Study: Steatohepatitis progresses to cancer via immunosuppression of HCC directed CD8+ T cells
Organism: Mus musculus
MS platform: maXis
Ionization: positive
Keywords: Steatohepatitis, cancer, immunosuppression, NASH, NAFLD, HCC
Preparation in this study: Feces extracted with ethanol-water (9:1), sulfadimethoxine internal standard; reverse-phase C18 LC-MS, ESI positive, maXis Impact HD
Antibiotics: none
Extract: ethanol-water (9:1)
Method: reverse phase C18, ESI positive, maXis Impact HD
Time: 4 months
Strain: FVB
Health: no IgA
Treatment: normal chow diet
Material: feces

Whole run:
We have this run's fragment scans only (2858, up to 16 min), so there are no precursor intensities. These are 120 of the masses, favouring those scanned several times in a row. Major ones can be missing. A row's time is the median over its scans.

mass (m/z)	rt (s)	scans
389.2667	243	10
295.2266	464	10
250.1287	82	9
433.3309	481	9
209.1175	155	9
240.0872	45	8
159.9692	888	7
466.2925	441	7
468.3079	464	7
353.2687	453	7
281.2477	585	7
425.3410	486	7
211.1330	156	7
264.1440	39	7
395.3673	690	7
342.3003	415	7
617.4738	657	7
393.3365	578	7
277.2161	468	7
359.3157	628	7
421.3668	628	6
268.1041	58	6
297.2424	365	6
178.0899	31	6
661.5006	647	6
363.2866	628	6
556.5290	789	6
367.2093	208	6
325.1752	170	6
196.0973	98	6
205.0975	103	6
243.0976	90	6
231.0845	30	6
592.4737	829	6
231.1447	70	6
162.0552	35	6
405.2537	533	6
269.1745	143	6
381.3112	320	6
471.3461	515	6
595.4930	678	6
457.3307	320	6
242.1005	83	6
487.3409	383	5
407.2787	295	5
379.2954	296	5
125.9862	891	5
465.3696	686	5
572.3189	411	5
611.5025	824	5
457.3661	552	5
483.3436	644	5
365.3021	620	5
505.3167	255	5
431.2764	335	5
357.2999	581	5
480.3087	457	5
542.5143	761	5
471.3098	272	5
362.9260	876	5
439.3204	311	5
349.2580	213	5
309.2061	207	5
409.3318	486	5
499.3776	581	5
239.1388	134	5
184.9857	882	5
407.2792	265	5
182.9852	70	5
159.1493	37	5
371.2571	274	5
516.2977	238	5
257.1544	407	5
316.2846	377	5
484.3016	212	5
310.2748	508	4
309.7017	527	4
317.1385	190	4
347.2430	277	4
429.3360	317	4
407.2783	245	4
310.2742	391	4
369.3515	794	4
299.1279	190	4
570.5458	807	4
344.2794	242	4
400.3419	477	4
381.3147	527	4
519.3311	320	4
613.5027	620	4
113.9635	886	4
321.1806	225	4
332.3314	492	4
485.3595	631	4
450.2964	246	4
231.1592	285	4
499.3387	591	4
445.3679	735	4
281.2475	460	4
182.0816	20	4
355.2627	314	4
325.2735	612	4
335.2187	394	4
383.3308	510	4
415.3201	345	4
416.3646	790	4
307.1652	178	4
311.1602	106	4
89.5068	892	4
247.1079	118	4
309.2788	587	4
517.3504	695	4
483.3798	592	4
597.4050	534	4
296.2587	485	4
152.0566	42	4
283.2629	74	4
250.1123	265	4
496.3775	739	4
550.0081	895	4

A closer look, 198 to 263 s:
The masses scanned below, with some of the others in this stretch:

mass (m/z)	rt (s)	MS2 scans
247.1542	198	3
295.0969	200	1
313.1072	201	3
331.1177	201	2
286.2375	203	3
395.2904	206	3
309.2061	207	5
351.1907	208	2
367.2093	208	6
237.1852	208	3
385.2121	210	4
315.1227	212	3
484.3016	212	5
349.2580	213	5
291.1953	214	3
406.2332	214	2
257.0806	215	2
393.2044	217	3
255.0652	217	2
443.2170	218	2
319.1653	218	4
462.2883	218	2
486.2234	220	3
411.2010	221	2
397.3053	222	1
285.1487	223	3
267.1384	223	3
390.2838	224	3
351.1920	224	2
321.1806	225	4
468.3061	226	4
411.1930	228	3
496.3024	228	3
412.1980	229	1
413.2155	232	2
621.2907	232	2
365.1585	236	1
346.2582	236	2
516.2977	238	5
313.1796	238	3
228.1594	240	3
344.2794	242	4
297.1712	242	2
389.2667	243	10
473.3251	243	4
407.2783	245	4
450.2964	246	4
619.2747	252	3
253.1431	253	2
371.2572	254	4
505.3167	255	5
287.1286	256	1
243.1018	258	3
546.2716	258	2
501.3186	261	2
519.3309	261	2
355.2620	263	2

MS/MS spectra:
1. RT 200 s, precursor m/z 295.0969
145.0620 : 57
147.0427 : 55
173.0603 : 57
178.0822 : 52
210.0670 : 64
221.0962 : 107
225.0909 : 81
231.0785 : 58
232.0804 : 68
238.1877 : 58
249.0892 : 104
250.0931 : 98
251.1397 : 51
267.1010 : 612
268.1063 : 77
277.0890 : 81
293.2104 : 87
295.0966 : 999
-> The ion is C18H15O4+.
Assigned peaks: 173.0603 C11H9O2+; 210.0670 C14H10O2+•; 221.0962 C16H13O+; 225.0909 C15H13O2+; 267.1010 C17H15O3+; 295.0966 C18H15O4+ (precursor)

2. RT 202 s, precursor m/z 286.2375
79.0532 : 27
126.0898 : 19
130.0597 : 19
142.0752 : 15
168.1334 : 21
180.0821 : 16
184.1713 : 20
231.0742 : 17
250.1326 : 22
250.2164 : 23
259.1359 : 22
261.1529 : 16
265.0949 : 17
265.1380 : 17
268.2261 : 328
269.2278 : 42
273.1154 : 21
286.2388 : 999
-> The ion is C16H32NO3+.
Assigned peaks: 250.2164 C16H28NO+; 268.2261 C16H30NO2+; 286.2388 C16H32NO3+ (precursor)

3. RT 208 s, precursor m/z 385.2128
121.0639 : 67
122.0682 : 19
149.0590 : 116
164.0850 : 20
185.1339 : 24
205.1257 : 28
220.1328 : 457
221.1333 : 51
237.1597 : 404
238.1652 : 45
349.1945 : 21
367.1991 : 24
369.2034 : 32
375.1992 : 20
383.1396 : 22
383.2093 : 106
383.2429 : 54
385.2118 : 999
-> The ion is C22H29N2O4+.
Assigned peaks: 121.0639 C8H9O+; 149.0590 C9H9O2+; 220.1328 C13H18NO2+; 237.1597 C13H21N2O2+; 385.2118 C22H29N2O4+ (precursor)

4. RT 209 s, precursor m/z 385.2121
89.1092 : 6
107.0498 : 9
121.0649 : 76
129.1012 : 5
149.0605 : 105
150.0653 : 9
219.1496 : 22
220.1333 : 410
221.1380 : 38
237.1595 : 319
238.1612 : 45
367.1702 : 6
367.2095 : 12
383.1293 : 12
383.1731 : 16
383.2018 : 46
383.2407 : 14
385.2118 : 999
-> The ion is C22H29N2O4+.
Assigned peaks: 121.0649 C8H9O+; 149.0605 C9H9O2+; 219.1496 C13H19N2O+; 220.1333 C13H18NO2+; 237.1595 C13H21N2O2+; 385.2118 C22H29N2O4+ (precursor)

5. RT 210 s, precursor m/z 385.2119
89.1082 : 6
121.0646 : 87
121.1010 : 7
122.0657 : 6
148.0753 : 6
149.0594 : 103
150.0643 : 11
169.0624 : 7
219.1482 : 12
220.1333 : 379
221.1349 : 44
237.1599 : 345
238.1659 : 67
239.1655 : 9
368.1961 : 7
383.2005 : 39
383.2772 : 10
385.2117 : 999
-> The ion is C22H29N2O4+.
Assigned peaks: 121.0646 C8H9O+; 149.0594 C9H9O2+; 220.1333 C13H18NO2+; 237.1599 C13H21N2O2+; 385.2117 C22H29N2O4+ (precursor)

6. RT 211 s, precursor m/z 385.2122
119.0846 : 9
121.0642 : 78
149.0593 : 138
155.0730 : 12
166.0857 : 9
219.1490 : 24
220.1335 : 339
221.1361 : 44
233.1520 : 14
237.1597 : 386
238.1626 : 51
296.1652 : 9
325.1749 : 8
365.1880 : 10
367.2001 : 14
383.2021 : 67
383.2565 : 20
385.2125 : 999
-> The ion is C22H29N2O4+.
Assigned peaks: 121.0642 C8H9O+; 149.0593 C9H9O2+; 219.1490 C13H19N2O+; 220.1335 C13H18NO2+; 237.1597 C13H21N2O2+; 385.2125 C22H29N2O4+ (precursor)

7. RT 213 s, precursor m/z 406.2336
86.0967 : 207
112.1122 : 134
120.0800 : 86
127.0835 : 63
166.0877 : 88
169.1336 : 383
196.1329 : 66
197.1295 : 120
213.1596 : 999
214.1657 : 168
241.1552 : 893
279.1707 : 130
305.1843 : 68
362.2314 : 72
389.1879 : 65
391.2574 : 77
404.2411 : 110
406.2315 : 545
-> Likely formula C21H31N3O5 ([M+H]+, ion C21H32N3O5+).
Assigned peaks: 86.0967 C5H12N+; 112.1122 C7H14N+; 120.0800 C8H10N+; 169.1336 C9H17N2O+; 196.1329 C11H18NO2+; 213.1596 C11H21N2O2+; 241.1552 C12H21N2O3+; 279.1707 C15H23N2O3+; 406.2315 C21H32N3O5+ (precursor)

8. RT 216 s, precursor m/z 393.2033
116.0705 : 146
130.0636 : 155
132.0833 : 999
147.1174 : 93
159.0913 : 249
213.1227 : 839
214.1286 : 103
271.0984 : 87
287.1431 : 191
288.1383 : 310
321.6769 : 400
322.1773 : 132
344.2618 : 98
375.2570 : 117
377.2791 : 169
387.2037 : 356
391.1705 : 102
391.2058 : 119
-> Ion formula probably C21H25N6O2+.

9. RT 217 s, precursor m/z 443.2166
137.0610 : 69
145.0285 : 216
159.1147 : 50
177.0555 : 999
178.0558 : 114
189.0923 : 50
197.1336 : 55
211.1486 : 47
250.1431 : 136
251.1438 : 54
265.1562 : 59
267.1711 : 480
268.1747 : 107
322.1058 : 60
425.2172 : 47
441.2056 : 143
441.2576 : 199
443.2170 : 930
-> The ion is C24H31N2O6+.
Assigned peaks: 145.0285 C9H5O2+; 177.0555 C10H9O3+; 211.1486 C16H19+; 250.1431 C14H20NO3+; 267.1711 C14H23N2O3+; 443.2170 C24H31N2O6+ (precursor)

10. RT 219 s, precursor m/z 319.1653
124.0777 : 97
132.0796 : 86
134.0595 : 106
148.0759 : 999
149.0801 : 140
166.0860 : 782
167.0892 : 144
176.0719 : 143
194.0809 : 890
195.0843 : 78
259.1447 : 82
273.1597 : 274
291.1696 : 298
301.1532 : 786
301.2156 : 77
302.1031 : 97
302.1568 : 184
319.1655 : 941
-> Likely formula C17H22N2O4 ([M+H]+, ion C17H23N2O4+).
Assigned peaks: 134.0595 C8H8NO+; 148.0759 C9H10NO+; 166.0860 C9H12NO2+; 194.0809 C10H12NO3+; 259.1447 C15H19N2O2+; 273.1597 C16H21N2O2+; 291.1696 C16H23N2O3+; 319.1655 C17H23N2O4+ (precursor)

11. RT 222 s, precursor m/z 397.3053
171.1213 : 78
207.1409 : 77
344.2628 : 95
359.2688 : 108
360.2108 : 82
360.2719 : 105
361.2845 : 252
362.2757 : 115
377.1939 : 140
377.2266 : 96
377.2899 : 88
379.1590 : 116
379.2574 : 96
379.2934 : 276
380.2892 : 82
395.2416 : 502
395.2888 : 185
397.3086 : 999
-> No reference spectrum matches. No formula scored well. Mass differences fit 2 H2O to 361.2845.

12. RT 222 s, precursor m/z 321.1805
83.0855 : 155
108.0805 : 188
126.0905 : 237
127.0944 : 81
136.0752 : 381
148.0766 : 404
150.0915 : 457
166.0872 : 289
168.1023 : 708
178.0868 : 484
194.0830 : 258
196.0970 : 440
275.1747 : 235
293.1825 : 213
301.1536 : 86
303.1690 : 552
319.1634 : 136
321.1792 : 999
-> Likely formula C17H24N2O4 ([M+H]+, ion C17H25N2O4+).
Assigned peaks: 83.0855 C6H11+; 108.0805 C7H10N+; 126.0905 C7H12NO+; 136.0752 C8H10NO+; 148.0766 C9H10NO+; 150.0915 C9H12NO+; 166.0872 C9H12NO2+; 168.1023 C9H14NO2+; 178.0868 C10H12NO2+; 196.0970 C10H14NO3+; 275.1747 C16H23N2O2+; 303.1690 C17H23N2O3+; 321.1792 C17H25N2O4+ (precursor)

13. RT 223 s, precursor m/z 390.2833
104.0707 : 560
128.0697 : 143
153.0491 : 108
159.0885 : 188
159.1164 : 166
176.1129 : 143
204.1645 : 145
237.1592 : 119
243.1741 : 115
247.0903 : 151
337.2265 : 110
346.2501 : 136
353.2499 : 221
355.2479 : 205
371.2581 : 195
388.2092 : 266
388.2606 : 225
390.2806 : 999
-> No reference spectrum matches. No formula scored well. Fragments with one fitting formula: 159.1164 C12H15+, 104.0707 C4H10NO2+.

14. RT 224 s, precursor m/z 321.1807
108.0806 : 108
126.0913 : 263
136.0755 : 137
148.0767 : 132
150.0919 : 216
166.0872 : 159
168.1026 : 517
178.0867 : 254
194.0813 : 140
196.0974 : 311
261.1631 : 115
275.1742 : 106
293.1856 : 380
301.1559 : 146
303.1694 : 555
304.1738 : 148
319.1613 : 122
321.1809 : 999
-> Likely formula C17H24N2O4 ([M+H]+, ion C17H25N2O4+).
Assigned peaks: 108.0806 C7H10N+; 126.0913 C7H12NO+; 136.0755 C8H10NO+; 148.0767 C9H10NO+; 150.0919 C9H12NO+; 166.0872 C9H12NO2+; 168.1026 C9H14NO2+; 178.0867 C10H12NO2+; 194.0813 C10H12NO3+; 196.0974 C10H14NO3+; 275.1742 C16H23N2O2+; 293.1856 C16H25N2O3+; 303.1694 C17H23N2O3+; 321.1809 C17H25N2O4+ (precursor)

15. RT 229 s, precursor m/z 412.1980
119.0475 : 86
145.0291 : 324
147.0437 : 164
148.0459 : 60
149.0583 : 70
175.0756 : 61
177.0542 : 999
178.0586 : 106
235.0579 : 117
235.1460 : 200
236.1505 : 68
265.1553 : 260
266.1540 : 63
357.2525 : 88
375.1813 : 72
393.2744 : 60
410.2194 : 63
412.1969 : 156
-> Ion formula probably C21H26N5O4+.
Assigned peaks: 145.0291 C9H5O2+; 147.0437 C9H7O2+; 175.0756 C11H11O2+; 177.0542 C10H9O3+; 235.0579 C10H9N3O4+•; 265.1553 C14H21N2O3+; 266.1540 C18H20NO+; 412.1969 C21H26N5O4+ (precursor)

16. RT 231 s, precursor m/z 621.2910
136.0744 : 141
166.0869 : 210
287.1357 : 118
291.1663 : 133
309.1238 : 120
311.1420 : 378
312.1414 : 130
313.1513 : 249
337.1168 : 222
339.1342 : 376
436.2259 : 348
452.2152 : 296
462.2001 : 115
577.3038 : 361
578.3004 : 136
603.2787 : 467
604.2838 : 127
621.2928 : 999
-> Likely formula C33H40N4O8 ([M+H]+, ion C33H41N4O8+). Class: Tetrapyrroles and derivatives.
Assigned peaks: 136.0744 C6H8N4+•; 166.0869 C9H12NO2+; 287.1357 C11H19N4O5+; 291.1663 C11H23N4O5+; 309.1238 C18H17N2O3+; 312.1414 C10H22N3O8+; 313.1513 C13H21N4O5+; 337.1168 C19H17N2O4+; 339.1342 C19H19N2O4+; 436.2259 C30H30NO2+; 452.2152 C22H32N2O8+•; 462.2001 C23H30N2O8+•; 577.3038 C32H41N4O6+; 603.2787 C33H39N4O7+

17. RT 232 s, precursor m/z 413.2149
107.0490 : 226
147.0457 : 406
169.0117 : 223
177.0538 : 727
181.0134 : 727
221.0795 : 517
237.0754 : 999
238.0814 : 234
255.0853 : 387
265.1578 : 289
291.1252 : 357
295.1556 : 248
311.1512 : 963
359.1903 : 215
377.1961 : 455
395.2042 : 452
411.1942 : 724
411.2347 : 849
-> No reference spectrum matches. No formula scored well. Mass differences fit H2O to 395.2042. Fragments with one fitting formula: 107.0490 C7H7O+.

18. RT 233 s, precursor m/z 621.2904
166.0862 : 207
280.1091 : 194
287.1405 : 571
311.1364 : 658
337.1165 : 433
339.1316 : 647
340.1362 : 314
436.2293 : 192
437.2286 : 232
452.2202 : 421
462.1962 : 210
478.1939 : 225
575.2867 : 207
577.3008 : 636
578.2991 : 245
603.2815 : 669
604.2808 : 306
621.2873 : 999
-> Formula only (level 4): C32H35F3N8O2, [M+H]+.
Assigned peaks: 166.0862 C9H12NO2+; 280.1091 C16H14N3O2+; 287.1405 C14H16FN6+; 436.2293 C25H28F2N5+; 478.1939 C25H24F2N6O2+•; 575.2867 C31H34F3N8+; 577.3008 C31H36F3N8+; 603.2815 C32H34F3N8O+; 621.2873 C32H36F3N8O2+ (precursor)

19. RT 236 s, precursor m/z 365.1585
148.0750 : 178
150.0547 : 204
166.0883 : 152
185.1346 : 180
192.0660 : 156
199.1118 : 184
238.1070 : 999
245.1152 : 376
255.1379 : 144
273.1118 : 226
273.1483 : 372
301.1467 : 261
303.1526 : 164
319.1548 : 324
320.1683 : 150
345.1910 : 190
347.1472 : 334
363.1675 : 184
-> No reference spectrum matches. No formula scored well. Mass differences fit H2O to 347.1472.

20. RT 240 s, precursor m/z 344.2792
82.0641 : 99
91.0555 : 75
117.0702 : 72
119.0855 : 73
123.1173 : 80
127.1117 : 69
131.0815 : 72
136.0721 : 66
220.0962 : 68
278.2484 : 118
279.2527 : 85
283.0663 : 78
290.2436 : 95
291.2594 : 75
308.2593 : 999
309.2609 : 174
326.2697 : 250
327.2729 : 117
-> The ion is C19H38NO4+.
Assigned peaks: 82.0641 C5H8N+; 117.0702 C9H9+; 119.0855 C9H11+; 123.1173 C9H15+; 127.1117 C8H15O+; 278.2484 C18H32NO+; 308.2593 C19H34NO2+; 326.2697 C19H36NO3+

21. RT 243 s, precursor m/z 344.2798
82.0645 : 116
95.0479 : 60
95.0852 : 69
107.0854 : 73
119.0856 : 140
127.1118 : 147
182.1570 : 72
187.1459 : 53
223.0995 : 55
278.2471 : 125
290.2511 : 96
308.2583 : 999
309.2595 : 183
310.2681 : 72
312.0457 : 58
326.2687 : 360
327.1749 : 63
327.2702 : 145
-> The ion is C19H38NO4+.
Assigned peaks: 82.0645 C5H8N+; 95.0852 C7H11+; 107.0854 C8H11+; 119.0856 C9H11+; 127.1118 C8H15O+; 278.2471 C18H32NO+; 308.2583 C19H34NO2+; 326.2687 C19H36NO3+

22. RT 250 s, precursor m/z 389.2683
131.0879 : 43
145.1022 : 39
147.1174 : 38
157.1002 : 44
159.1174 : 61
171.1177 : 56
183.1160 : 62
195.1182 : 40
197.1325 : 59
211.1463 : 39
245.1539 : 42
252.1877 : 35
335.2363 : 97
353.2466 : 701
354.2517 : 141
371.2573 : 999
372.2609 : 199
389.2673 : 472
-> The ion is C24H37O4+. Class: Steroids and steroid derivatives.
Assigned peaks: 157.1002 C12H13+; 159.1174 C12H15+; 171.1177 C13H15+; 183.1160 C14H15+; 197.1325 C15H17+; 245.1539 C16H21O2+; 335.2363 C24H31O+; 353.2466 C24H33O2+; 371.2573 C24H35O3+; 389.2673 C24H37O4+ (precursor)

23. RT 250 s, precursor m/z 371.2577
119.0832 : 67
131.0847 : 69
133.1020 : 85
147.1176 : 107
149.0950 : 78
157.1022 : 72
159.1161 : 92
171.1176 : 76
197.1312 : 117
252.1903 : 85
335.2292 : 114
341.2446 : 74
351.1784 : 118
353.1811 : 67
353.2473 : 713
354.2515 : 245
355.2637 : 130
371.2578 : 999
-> The ion is C24H35O3+.
Assigned peaks: 131.0847 C10H11+; 133.1020 C10H13+; 147.1176 C11H15+; 159.1161 C12H15+; 171.1176 C13H15+; 353.2473 C24H33O2+; 371.2578 C24H35O3+ (precursor)

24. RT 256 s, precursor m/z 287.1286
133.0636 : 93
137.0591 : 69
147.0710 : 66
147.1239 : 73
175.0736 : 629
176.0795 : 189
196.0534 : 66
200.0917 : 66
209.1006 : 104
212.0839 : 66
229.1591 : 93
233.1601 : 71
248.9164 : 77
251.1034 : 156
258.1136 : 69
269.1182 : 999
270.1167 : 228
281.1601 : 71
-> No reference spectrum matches. No formula scored well. Mass differences fit H2O to 269.1182. Fragments with one fitting formula: 147.1239 C5H15N4O+.

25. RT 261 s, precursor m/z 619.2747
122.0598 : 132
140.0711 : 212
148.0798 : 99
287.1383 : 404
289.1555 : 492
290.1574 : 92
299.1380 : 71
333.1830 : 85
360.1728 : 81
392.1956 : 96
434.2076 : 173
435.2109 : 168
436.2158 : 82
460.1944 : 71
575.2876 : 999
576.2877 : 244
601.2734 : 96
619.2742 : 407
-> Likely formula C33H38N4O8 ([M+H]+, ion C33H39N4O8+). Class: Tetrapyrroles and derivatives.
Assigned peaks: 122.0598 C7H8NO+; 140.0711 C7H10NO2+; 287.1383 C16H19N2O3+; 289.1555 C16H21N2O3+; 299.1380 C17H19N2O3+; 392.1956 C23H26N3O3+; 434.2076 C25H28N3O4+; 435.2109 C22H31N2O7+; 575.2876 C32H39N4O6+; 619.2742 C33H39N4O8+ (precursor)
Candidates for C33H38N4O8 [M+H]+, with the chance of each: C=CC1=C(C)C(Cc2[nH]c(C3c4[nH]c(CC5NC(=O)C(C)=C5CCO)c(C)c4C(=O)C3C(=O)O)c(CCC(=O)O)c2C)NC1=O (in silico) 0.16; other 0.84

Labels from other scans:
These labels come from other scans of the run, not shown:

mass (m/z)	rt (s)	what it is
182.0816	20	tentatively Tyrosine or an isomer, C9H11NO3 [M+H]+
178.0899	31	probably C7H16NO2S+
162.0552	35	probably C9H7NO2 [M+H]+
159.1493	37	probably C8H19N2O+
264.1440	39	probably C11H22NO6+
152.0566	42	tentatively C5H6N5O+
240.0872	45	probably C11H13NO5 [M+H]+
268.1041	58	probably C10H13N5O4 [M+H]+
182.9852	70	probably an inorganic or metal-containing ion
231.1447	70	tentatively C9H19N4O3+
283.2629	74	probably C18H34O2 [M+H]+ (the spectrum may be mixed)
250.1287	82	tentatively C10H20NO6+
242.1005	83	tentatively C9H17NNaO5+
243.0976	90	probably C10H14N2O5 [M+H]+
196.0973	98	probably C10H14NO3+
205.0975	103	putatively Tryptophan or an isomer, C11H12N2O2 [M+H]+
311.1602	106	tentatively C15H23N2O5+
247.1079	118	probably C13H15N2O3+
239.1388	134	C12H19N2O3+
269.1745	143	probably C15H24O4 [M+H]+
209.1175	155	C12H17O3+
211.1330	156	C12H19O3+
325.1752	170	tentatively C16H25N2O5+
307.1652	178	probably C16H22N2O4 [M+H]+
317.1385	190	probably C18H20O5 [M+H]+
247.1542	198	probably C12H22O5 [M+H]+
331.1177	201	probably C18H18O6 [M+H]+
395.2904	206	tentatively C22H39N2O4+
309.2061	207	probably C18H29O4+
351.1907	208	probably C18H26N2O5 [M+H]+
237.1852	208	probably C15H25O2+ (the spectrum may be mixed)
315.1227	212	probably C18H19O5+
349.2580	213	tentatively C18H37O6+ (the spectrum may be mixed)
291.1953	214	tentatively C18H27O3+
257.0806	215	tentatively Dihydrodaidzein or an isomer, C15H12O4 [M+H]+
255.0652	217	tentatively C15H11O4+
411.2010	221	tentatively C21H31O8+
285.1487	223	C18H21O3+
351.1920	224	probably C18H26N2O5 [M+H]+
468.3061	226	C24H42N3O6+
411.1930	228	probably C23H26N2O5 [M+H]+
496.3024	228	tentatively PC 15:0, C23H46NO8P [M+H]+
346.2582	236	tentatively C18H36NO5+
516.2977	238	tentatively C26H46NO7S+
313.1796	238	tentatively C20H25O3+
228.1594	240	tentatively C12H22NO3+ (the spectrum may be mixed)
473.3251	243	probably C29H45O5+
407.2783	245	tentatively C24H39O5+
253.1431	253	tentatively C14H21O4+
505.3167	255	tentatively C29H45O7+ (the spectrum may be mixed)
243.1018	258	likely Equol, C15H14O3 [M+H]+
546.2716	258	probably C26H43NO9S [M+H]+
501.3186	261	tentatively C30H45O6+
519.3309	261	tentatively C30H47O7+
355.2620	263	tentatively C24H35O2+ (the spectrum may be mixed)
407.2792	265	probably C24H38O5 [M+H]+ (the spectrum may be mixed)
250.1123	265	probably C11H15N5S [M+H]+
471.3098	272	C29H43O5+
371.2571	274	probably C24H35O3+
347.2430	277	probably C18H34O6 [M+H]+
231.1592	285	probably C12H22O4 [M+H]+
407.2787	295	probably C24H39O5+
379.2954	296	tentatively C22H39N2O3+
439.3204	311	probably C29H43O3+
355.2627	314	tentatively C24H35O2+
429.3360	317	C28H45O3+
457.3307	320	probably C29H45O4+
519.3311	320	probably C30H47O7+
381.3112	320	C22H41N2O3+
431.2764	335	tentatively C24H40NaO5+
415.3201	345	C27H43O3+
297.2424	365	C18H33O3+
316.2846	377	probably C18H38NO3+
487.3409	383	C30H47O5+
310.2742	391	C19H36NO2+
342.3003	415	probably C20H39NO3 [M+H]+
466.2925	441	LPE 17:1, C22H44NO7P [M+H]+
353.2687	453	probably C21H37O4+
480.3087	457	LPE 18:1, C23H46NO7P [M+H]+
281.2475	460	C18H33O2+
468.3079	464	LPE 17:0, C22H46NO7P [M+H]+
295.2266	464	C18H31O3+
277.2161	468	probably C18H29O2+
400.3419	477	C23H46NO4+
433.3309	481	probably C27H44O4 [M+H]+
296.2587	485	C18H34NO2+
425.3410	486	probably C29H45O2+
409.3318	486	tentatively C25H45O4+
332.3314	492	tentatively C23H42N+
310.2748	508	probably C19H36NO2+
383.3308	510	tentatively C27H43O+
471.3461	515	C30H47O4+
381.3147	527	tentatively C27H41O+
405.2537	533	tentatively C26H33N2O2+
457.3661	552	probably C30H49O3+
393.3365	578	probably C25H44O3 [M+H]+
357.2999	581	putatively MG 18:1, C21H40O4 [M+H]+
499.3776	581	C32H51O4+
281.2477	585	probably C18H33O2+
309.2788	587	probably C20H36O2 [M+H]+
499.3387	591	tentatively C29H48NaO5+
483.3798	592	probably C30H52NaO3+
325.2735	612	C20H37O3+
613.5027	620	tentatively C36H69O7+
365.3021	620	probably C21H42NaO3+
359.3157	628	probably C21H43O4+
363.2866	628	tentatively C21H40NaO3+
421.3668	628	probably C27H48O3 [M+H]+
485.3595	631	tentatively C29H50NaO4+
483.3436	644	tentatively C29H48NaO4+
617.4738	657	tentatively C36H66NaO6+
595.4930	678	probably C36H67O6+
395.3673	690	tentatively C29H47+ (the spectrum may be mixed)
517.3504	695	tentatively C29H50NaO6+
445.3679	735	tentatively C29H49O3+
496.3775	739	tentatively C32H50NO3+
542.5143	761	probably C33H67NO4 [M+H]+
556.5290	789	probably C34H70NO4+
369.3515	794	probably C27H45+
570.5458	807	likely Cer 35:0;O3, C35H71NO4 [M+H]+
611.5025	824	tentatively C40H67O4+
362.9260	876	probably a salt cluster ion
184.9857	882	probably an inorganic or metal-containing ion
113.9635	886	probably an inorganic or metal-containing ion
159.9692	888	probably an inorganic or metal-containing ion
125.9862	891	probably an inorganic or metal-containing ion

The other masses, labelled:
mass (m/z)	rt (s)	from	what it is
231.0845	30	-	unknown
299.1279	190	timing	probably [M+H-H2O]+ of the molecule that gives 317.1385 (C18H20O5)
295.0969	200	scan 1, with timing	probably [M+H-2H2O]+ of the molecule that gives 331.1177 (C18H18O6)
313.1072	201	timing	probably [M+H-H2O]+ of the molecule that gives 331.1177 (C18H18O6)
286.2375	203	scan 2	C16H32NO3+
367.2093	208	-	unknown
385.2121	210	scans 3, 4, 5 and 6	C22H29N2O4+
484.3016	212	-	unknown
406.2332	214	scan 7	probably C21H31N3O5 [M+H]+
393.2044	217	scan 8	tentatively C21H25N6O2+
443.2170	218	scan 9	C24H31N2O6+
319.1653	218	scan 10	probably C17H22N2O4 [M+H]+
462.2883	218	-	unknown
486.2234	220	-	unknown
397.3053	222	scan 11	unknown
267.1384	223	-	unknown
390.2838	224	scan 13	unknown
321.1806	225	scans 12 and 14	probably C17H24N2O4 [M+H]+
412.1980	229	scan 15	tentatively C21H26N5O4+
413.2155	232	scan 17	unknown
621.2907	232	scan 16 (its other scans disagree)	probably C33H40N4O8 [M+H]+
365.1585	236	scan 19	unknown
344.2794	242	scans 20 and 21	C19H38NO4+
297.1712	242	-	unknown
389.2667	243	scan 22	C24H37O4+
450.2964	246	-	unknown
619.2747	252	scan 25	probably C33H38N4O8 [M+H]+
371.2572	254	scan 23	C24H35O3+
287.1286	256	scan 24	unknown
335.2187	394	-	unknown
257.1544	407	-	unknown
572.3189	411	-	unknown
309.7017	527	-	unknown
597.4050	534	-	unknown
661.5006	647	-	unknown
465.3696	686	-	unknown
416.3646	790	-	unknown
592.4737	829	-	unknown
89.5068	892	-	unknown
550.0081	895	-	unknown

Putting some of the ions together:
- At 190 s, 2 masses probably come from one molecule, C18H20O5: 317.1385 [M+H]+ and 299.1279 [M+H-H2O]+.
- At 201 s, 3 masses probably come from one molecule, C18H18O6: 331.1177 [M+H]+, 313.1072 [M+H-H2O]+ and 295.0969 [M+H-2H2O]+.